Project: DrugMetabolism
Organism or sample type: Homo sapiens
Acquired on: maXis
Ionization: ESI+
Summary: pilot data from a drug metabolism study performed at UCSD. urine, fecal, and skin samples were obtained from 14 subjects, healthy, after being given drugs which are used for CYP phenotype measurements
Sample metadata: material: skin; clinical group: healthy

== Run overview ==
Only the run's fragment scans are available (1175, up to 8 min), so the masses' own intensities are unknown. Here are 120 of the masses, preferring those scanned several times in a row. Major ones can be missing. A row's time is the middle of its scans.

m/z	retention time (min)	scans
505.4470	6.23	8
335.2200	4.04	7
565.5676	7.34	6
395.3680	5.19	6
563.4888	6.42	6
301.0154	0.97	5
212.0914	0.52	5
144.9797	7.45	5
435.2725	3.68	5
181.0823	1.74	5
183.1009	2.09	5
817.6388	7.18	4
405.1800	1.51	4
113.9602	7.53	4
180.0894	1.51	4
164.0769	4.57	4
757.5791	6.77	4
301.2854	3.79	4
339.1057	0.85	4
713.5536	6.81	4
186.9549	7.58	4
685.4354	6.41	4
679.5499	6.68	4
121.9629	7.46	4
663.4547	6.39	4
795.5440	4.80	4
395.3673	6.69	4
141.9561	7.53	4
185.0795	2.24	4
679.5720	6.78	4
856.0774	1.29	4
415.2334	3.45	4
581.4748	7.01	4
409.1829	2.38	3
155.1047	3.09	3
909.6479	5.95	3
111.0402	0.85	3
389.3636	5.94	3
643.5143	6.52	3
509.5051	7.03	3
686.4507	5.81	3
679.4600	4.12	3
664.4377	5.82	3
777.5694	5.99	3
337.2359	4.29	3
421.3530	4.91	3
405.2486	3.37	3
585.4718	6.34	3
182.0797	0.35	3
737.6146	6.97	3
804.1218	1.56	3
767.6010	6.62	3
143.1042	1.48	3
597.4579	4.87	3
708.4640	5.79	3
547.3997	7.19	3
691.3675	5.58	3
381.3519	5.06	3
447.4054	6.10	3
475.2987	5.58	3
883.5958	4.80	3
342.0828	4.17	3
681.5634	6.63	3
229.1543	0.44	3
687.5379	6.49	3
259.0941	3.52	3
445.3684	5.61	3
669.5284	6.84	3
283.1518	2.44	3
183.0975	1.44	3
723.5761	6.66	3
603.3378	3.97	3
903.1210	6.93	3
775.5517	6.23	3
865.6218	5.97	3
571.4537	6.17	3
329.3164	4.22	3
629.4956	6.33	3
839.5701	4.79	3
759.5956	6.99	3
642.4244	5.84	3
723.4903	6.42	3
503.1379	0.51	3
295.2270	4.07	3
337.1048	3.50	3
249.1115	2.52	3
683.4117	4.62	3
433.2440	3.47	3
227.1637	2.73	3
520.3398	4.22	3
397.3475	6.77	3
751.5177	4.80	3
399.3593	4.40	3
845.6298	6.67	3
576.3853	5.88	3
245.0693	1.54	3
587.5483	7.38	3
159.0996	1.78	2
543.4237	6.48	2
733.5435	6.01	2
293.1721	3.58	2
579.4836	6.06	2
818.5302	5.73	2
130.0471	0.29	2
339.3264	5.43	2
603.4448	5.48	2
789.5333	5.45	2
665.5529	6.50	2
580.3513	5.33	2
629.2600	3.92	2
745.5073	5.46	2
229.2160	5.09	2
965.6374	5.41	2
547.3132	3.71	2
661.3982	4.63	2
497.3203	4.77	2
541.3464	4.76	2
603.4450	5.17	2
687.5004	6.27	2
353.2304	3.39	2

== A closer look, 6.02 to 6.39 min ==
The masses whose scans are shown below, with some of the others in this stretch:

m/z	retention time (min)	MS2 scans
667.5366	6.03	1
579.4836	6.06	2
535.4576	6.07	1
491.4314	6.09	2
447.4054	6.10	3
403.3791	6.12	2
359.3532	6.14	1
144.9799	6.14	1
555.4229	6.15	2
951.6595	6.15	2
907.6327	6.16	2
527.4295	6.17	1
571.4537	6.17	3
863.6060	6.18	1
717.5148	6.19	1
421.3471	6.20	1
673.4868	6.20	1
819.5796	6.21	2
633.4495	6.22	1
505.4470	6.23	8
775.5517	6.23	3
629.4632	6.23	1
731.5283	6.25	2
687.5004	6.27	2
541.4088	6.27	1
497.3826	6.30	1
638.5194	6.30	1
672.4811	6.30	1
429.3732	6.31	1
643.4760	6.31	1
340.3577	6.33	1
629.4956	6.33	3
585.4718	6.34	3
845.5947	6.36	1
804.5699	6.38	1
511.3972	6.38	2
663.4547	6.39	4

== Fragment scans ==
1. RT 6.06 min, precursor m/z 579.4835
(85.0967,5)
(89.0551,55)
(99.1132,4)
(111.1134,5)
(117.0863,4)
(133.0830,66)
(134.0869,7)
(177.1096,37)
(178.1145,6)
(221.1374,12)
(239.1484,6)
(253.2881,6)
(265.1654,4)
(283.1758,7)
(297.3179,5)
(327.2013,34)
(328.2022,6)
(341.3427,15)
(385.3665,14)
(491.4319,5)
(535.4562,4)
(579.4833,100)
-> Ion formula C32H67O8+; adduct and structure open.

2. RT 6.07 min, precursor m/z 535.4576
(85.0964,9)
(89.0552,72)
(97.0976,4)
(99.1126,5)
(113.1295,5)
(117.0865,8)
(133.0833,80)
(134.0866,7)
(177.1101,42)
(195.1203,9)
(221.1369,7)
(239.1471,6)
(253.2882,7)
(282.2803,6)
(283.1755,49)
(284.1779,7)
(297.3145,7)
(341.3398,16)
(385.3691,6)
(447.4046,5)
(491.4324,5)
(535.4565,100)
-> C30H63O7+; most likely C30H62O7 as [M+H]+. No structure assigned.

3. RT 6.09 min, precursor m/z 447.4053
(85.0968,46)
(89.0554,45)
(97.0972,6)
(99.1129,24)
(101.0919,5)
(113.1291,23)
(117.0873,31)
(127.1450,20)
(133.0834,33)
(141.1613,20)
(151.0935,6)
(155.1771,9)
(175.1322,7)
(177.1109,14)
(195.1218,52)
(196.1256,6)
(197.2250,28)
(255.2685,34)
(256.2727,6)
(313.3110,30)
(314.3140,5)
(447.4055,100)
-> C26H55O5+; most likely C26H54O5 as [M+H]+. No structure assigned.

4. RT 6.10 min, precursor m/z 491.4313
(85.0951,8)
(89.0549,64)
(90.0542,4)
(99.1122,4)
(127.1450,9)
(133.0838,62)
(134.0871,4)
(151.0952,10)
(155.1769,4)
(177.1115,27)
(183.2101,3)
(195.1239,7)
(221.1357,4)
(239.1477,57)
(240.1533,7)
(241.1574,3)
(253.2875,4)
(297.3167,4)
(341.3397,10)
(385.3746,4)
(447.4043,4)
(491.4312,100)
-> C28H59O6+; most likely C28H58O6 as [M+H]+. No structure assigned.
Possible structures for C28H58O6 [M+H]+ (probability): 46% 2-[2-[2-[2-(2-octadecoxyethoxy)ethoxy]ethoxy]ethoxy]ethanol, CCCCCCCCCCCCCCCCCCOCCOCCOCCOCCOCCO | 54% none of these
Peak assignments: 151.0952: C6H15O4+ | 183.2101: C13H27+ | 195.1239: C8H19O5+ | 239.1477: C10H23O6+ | 253.2875: C18H37+ | 297.3167: C20H41O+ | 341.3397: C22H45O2+ | 447.4043: C26H55O5+ (C2H4O lost) | 491.4312: C28H59O6+ (precursor)

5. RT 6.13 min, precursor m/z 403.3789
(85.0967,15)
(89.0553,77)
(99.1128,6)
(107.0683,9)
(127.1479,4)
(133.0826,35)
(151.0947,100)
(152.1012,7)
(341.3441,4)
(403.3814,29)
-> C24H51O4+; most likely C24H50O4 as [M+H]+. No structure assigned.

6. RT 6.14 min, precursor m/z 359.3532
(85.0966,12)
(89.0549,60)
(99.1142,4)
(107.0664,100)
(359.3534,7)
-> Ion formula C22H47O3+; adduct and structure open. A better scan would help confirm this. Much of the strong signal is not assigned to this ion.

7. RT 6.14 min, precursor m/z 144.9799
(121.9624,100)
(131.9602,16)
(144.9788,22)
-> Likely inorganic or metal-containing ion. A better scan would help confirm this.

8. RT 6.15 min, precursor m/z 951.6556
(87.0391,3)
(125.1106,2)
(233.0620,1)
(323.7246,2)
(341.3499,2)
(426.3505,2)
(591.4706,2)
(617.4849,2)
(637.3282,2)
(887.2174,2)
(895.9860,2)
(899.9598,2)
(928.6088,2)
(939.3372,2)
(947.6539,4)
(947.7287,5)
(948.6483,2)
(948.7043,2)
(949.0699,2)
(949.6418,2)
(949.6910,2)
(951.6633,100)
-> Formula: undetermined. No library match.

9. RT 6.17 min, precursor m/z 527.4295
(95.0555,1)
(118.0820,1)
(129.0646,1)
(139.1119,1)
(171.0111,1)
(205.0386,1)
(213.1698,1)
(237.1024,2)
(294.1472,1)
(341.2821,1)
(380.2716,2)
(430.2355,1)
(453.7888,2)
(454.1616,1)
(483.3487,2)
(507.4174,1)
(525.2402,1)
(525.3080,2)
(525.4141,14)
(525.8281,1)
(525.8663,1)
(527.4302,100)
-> Tentative composition C29H60NaO6+. Another ion of the same compound would help confirm this.

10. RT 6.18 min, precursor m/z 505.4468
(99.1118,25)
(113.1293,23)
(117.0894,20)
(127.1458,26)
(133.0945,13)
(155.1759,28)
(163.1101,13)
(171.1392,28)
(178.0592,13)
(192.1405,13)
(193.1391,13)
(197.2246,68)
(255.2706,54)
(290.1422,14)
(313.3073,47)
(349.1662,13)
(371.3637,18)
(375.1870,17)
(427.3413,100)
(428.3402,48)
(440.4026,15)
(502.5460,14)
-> Tentative composition C29H61O6+. A better scan would help confirm this. Much of the strong signal is not assigned to this ion.

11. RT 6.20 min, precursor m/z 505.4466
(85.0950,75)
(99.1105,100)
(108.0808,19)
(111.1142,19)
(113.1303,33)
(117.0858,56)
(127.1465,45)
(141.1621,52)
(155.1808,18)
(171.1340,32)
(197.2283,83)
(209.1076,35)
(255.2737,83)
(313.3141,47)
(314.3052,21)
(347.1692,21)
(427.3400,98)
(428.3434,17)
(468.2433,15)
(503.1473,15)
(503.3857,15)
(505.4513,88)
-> Small ions: 141.1621 C10H21+, 127.1465 C9H19+, 113.1303 C8H17+, 108.0808 C7H10N+. Formula: undetermined. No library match.

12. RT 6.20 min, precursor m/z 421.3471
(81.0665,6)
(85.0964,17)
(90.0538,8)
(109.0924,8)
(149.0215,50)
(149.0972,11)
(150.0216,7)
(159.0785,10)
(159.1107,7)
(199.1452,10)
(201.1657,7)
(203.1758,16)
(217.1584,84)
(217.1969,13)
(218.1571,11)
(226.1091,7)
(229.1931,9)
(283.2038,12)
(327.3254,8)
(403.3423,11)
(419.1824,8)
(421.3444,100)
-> Tentative composition C30H45O+. A better scan would help confirm this.

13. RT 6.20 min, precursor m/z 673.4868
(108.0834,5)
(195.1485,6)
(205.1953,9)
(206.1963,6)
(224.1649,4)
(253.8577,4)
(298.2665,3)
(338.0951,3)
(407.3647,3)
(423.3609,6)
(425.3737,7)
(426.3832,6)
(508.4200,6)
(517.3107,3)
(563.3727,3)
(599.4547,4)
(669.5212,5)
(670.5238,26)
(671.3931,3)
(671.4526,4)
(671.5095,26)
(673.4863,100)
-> Formula: undetermined. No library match.

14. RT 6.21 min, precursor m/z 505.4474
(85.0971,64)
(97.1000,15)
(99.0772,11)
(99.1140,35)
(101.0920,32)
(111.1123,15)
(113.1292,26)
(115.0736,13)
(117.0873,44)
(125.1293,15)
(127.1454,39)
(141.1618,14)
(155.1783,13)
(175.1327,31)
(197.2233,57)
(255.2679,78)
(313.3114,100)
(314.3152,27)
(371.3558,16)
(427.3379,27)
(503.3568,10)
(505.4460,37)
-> Tentative composition C29H61O6+. Much of the strong signal is not assigned to this ion.

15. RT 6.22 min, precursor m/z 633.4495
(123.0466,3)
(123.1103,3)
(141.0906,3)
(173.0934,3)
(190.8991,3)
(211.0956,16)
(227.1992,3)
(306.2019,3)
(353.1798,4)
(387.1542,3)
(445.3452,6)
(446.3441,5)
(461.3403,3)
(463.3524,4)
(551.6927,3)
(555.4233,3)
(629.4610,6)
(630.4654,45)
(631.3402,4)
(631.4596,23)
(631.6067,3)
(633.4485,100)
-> Tentative composition C39H62NaO5+. Another ion of the same compound would help confirm this.

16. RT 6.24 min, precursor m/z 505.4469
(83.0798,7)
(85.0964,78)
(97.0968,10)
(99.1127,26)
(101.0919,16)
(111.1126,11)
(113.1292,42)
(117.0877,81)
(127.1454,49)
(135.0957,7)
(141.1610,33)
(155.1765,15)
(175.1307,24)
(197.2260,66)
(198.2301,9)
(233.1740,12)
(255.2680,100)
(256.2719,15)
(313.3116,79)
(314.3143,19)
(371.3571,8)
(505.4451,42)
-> Tentative composition C29H61O6+. Much of the strong signal is not assigned to this ion.

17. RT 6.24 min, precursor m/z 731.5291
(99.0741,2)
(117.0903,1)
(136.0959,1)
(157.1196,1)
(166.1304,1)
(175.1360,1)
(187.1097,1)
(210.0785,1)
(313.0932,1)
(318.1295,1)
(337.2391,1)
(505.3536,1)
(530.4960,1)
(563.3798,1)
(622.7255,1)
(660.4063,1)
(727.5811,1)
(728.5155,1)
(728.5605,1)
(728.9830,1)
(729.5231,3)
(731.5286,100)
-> Small ions: 136.0959 C5H14NO3+. Formula: undetermined. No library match.

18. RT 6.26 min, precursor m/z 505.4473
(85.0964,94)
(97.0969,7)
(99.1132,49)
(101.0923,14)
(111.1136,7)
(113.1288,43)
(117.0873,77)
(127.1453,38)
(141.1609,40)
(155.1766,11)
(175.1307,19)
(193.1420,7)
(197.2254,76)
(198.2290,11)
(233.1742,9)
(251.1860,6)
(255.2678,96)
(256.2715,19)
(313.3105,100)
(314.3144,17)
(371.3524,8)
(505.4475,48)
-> Tentative composition C29H61O6+. Much of the strong signal is not assigned to this ion.

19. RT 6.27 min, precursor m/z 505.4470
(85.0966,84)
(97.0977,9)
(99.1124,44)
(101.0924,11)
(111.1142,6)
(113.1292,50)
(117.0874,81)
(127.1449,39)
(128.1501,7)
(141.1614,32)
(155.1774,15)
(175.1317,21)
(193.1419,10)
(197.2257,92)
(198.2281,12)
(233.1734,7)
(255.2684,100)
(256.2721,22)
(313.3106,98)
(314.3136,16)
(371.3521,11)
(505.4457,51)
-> Tentative composition C29H61O6+.
Possible structures for C29H60O6 [M+H]+ (probability): 14% CCCCCCCCCCCCCCOCC(C)OCC(C)OCC(C)OCC(C)OCC(C)O (in silico) | 86% none of these
Peak assignments: 141.1614: C10H21+ | 155.1774: C11H23+ | 175.1317: C9H19O3+ | 193.1419: C9H21O4+ | 197.2257: C14H29+ | 233.1734: C12H25O4+ | 255.2684: C17H35O+ | 313.3106: C20H41O2+ | 371.3521: C23H47O3+ | 505.4457: C29H61O6+ (precursor)

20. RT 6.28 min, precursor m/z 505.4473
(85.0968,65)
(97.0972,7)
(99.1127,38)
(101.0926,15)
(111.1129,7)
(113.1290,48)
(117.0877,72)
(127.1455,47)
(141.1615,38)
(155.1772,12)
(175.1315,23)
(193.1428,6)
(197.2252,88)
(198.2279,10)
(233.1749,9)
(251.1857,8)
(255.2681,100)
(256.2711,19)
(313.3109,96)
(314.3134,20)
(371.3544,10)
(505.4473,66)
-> Tentative composition C29H61O6+.
Possible structures for C29H60O6 [M+H]+ (probability): 14% CCCCCCCCCCCCCCOCC(C)OCC(C)OCC(C)OCC(C)OCC(C)O (in silico) | 86% none of these
Peak assignments: 141.1615: C10H21+ | 155.1772: C11H23+ | 175.1315: C9H19O3+ | 193.1428: C9H21O4+ | 197.2252: C14H29+ | 233.1749: C12H25O4+ | 251.1857: C12H27O5+ | 255.2681: C17H35O+ | 313.3109: C20H41O2+ | 505.4473: C29H61O6+ (precursor)

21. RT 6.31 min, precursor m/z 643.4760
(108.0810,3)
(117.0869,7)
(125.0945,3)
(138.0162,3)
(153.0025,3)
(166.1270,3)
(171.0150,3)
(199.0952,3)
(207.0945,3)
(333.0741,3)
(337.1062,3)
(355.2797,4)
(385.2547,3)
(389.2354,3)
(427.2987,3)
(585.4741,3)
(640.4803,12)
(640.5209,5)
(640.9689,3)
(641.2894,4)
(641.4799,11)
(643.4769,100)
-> Small ions: 108.0810 C7H10N+. Formula: undetermined. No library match.

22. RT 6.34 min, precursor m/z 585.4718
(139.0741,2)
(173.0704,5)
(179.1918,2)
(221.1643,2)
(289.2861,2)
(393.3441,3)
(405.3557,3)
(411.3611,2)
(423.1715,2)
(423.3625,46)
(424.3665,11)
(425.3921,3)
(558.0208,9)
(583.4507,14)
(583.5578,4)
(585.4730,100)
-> Ion formula C32H66NaO7+; adduct and structure open. Another ion of the same compound would help confirm this.

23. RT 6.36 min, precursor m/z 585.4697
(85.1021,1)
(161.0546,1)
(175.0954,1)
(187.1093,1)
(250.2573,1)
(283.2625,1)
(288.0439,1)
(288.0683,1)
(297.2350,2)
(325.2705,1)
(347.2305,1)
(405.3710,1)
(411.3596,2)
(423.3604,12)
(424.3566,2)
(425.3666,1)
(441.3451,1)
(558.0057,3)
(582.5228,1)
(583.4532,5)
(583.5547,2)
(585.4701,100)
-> Ion formula C32H66NaO7+; adduct and structure open. Another ion of the same compound would help confirm this.

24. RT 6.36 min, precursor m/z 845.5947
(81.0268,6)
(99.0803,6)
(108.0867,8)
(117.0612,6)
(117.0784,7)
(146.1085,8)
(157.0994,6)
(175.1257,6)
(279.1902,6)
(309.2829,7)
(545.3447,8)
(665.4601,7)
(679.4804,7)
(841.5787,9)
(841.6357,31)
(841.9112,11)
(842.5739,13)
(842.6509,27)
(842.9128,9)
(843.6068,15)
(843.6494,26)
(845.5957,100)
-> Tentative composition C44H86NaO13+. A better scan would help confirm this.

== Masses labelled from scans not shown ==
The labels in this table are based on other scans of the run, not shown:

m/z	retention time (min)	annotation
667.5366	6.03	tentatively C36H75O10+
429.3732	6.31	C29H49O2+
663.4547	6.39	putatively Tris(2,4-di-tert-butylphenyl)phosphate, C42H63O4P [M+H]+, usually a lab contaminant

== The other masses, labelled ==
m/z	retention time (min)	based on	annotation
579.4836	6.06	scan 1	probably C32H67O8+, in a PEG-type series, so probably a contaminant
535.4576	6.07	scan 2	probably C30H62O7 [M+H]+, in a PEG-type series, so probably a contaminant
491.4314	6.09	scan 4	probably C28H58O6 [M+H]+, in a PEG-type series, so probably a contaminant
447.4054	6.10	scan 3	probably C26H54O5 [M+H]+, in a PEG-type series, so probably a contaminant
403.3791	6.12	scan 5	probably C24H50O4 [M+H]+, in a PEG-type series, so probably a contaminant
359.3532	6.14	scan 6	probably C22H47O3+ (the spectrum may be mixed), in a PEG-type series, so probably a contaminant
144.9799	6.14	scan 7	probably an inorganic or metal-containing ion
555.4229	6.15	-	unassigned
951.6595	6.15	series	probably an ethoxylated polymer, one of a series with steps of C2H4O
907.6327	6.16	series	probably an ethoxylated polymer, one of a series with steps of C2H4O
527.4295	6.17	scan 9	tentatively C29H60NaO6+
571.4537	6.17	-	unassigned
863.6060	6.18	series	probably an ethoxylated polymer, one of a series with steps of C2H4O
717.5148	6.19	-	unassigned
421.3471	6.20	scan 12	tentatively C30H45O+
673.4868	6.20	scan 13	unassigned
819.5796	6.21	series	probably an ethoxylated polymer, one of a series with steps of C2H4O
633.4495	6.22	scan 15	tentatively C39H62NaO5+
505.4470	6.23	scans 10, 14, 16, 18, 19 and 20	tentatively C29H61O6+ (the spectrum may be mixed)
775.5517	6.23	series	probably an ethoxylated polymer, one of a series with steps of C2H4O
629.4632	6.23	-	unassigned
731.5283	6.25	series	probably an ethoxylated polymer, one of a series with steps of C2H4O
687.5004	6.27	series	probably an ethoxylated polymer, one of a series with steps of C2H4O
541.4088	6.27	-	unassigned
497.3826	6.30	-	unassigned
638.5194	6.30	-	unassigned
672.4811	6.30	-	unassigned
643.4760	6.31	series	probably an ethoxylated polymer, one of a series with steps of C2H4O
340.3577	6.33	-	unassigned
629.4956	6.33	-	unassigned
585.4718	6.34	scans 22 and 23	probably C32H66NaO7+
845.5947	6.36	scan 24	tentatively C44H86NaO13+
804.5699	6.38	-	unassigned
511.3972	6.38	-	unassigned